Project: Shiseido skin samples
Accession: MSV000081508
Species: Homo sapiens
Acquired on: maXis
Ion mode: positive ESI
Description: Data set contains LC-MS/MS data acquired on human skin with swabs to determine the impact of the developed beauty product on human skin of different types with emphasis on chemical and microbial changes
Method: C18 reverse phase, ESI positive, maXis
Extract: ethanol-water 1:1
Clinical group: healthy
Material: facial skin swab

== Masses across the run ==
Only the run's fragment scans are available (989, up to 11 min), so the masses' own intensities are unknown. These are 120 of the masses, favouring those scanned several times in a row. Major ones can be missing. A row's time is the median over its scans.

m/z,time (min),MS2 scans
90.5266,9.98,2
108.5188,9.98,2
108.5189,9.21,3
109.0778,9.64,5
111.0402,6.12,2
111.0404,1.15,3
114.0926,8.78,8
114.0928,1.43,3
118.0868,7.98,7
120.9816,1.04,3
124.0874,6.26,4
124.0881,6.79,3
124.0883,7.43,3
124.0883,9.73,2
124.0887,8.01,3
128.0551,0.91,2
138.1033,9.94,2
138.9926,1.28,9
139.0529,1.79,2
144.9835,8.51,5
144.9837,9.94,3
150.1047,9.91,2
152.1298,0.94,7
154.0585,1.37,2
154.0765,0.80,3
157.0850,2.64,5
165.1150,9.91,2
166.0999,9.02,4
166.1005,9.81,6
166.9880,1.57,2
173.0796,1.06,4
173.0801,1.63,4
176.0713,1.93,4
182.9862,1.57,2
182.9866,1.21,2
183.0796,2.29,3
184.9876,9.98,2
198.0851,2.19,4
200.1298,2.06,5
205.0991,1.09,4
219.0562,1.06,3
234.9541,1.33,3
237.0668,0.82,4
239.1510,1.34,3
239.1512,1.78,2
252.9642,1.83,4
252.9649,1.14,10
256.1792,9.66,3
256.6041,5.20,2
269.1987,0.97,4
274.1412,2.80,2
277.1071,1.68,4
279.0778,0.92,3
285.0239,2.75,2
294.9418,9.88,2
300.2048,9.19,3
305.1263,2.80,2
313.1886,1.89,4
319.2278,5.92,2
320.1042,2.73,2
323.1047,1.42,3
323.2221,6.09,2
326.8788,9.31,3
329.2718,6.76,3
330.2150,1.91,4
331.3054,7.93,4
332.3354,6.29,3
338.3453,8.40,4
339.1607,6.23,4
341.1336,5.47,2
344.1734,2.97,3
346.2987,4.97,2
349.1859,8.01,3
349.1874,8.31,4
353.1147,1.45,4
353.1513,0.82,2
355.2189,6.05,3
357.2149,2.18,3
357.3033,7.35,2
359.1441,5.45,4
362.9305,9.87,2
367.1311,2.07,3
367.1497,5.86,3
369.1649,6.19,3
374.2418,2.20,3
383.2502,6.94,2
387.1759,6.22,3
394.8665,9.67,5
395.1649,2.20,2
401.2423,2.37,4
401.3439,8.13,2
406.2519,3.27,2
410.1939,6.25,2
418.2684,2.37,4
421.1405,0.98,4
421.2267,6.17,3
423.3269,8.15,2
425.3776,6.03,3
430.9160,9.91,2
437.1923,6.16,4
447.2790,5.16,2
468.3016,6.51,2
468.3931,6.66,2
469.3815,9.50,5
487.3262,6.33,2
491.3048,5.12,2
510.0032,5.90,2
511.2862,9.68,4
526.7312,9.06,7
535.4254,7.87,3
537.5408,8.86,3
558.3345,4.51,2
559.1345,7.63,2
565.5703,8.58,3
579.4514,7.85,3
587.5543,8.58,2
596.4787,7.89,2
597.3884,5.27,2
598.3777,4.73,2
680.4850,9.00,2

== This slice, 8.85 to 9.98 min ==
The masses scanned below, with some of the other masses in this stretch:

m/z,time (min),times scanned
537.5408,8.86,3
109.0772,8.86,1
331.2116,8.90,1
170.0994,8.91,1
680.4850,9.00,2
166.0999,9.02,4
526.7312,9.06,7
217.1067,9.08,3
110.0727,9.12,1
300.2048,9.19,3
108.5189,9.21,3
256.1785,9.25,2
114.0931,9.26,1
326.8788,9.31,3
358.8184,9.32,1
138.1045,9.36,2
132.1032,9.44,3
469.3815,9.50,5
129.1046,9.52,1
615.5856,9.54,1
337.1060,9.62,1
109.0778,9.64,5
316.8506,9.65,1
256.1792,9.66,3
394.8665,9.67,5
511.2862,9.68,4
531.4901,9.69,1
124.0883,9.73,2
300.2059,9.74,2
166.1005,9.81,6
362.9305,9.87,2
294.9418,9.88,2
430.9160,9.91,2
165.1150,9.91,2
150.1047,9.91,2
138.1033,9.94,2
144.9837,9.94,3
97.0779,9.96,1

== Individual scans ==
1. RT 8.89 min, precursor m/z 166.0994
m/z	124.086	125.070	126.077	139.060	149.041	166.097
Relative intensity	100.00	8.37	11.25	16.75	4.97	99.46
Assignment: Ion formula probably C8H12N3O+. A better scan would help confirm this.
Peak assignments: 166.097 = precursor | 125.070 = C6H9N2O+ (loss of C2H3N) | 124.086 = C6H10N3+ (loss of C2H2O)

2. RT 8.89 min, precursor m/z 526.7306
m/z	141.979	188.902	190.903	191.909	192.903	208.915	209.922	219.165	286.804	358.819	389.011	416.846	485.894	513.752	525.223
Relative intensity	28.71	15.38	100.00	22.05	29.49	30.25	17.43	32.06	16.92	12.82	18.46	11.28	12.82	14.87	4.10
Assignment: Reads as inorganic or metal-containing ion. A better scan would help confirm this.

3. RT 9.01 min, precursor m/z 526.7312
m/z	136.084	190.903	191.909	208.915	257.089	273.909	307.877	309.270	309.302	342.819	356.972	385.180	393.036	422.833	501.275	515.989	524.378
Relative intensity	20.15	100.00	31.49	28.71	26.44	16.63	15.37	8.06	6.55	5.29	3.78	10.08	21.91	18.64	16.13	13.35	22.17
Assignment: Reads as inorganic or metal-containing ion. A better scan would help confirm this.

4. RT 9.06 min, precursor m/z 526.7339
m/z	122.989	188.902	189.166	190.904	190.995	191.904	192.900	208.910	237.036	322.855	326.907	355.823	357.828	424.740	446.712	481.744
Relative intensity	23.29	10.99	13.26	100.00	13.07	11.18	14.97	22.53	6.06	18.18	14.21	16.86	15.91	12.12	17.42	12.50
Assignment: Reads as inorganic or metal-containing ion. A better scan would help confirm this.

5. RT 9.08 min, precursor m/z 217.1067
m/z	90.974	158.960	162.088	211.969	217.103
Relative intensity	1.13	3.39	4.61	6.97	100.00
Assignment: Reads as inorganic or metal-containing ion. A better scan would help confirm this.

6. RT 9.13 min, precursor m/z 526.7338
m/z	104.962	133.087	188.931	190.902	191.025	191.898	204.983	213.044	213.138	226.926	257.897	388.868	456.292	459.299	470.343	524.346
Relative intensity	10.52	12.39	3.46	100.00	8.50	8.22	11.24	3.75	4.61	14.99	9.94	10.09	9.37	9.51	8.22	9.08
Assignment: Reads as inorganic or metal-containing ion. A better scan would help confirm this.

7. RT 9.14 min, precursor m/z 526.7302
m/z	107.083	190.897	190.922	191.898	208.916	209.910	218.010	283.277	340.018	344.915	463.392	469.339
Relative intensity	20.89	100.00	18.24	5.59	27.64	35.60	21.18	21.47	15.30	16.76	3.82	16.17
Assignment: Reads as inorganic or metal-containing ion. A better scan would help confirm this.

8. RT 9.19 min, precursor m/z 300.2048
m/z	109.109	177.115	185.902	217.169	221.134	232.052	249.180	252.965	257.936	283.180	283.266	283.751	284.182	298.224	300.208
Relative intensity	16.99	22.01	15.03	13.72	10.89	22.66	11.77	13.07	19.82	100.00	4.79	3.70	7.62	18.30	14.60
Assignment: Neutral losses: NH3 to 283.180. Tentative formulas, best first: C18H26N3O+, score 0.53. The first would be C18H25N3O as [M+H]+. Under C18H26N3O+: assigned ions: 283.180 C18H23N2O+, 221.134 C17H17+, 217.169 C14H21N2+.

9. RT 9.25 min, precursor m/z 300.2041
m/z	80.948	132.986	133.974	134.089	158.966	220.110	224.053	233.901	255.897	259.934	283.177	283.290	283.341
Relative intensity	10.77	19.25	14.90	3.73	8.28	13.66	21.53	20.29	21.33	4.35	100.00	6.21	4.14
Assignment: Ion formula probably C12H30NO7+. A better scan would help confirm this.

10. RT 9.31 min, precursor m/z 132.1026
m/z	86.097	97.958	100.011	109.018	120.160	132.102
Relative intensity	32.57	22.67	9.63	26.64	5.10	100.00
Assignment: Ion C6H14NO2+, likely [M+H]+ of C6H13NO2; structure open.

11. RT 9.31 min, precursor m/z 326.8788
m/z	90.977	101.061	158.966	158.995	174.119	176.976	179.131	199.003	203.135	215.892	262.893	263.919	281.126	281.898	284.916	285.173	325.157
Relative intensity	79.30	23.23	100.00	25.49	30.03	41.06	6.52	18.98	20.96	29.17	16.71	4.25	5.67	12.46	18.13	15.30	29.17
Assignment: Reads as inorganic or metal-containing ion. A better scan would help confirm this.

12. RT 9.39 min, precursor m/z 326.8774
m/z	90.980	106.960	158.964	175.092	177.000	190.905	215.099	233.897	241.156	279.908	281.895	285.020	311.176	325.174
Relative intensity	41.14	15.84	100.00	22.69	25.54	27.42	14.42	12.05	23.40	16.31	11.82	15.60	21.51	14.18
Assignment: Reads as inorganic or metal-containing ion. A better scan would help confirm this.

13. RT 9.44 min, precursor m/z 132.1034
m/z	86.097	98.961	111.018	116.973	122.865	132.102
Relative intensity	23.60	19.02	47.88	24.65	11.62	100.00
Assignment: Ion formula probably C6H14NO2+. A better scan would help confirm this.

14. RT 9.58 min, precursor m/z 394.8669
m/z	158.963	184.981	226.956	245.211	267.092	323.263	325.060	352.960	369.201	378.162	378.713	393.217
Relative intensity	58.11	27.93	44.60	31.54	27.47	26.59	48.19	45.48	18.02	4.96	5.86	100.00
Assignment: Reads as inorganic or metal-containing ion. A better scan would help confirm this.

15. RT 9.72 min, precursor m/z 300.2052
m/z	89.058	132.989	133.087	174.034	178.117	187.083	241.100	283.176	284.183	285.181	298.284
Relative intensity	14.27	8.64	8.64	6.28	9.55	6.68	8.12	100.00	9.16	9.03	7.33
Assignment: Ion formula probably C12H30NO7+. A better scan would help confirm this.
Ranked candidates for C12H26O7 [M+NH4]+: Hexaethylene glycol, OCCOCCOCCOCCOCCOCCO: 45% | other: 55%
Peak assignments: 283.176 = C12H27O7+ (loss of NH3) | 133.087 = C6H13O3+

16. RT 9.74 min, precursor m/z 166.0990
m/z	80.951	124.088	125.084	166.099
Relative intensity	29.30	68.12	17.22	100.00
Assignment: Ion C8H12N3O+, likely [M+H]+ of C8H11N3O; structure open. A better scan would help confirm this.
Ranked candidates for C8H11N3O [M+H]+: N-(2,5-dimethylpyrimidin-4-yl)acetamide, CC(=O)Nc1nc(C)ncc1C (in silico): 6% | N-(2,6-dimethylpyrimidin-4-yl)acetamide, CC(=O)Nc1cc(C)nc(C)n1 (in silico): 5% | N-(4,6-dimethylpyrimidin-2-yl)acetamide, CC(=O)Nc1nc(C)cc(C)n1: 5% | other: 84%
Peak assignments: 166.099 = precursor | 124.088 = C6H10N3+ (loss of C2H2O)

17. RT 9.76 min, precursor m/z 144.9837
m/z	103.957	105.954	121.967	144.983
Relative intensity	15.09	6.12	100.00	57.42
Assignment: Composition C5H2N2NaS+; not identified further. A better scan would help confirm this. Some main peaks are unassigned, so the spectrum may be mixed.

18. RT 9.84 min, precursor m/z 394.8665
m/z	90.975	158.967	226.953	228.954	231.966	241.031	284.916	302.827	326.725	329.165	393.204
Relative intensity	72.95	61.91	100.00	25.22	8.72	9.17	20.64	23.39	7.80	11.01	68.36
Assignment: Reads as inorganic or metal-containing ion.

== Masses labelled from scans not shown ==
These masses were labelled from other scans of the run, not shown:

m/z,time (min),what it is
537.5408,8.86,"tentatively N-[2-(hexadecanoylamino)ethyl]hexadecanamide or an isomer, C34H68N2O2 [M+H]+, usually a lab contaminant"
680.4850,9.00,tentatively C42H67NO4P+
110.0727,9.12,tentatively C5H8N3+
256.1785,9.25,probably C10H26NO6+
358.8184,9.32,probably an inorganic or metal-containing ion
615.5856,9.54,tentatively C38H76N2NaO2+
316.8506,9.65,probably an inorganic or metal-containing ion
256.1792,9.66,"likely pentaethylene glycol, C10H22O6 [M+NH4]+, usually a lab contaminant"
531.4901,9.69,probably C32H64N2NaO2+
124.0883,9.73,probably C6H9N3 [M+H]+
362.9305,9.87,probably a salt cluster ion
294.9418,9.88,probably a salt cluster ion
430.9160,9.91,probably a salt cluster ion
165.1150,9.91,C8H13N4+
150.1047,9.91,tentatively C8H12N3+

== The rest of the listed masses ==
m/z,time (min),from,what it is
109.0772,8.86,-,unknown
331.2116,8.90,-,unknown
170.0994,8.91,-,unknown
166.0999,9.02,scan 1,tentatively C8H12N3O+
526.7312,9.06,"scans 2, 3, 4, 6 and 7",probably an inorganic or metal-containing ion
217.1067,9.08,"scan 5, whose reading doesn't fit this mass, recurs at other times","unknown (perhaps background, or a peak's tail)"
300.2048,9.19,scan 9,tentatively C12H30NO7+
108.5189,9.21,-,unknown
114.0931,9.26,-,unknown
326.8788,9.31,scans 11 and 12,probably an inorganic or metal-containing ion
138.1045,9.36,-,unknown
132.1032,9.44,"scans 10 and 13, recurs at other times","probably C6H13NO2 [M+H]+ (perhaps background, or a peak's tail)"
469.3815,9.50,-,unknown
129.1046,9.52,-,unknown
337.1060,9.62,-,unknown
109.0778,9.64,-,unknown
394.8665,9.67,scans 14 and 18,probably an inorganic or metal-containing ion
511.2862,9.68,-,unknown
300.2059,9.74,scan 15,tentatively C12H30NO7+
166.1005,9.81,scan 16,probably C8H11N3O [M+H]+
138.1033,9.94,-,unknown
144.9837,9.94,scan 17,probably C5H2N2NaS+ (the spectrum may be mixed)
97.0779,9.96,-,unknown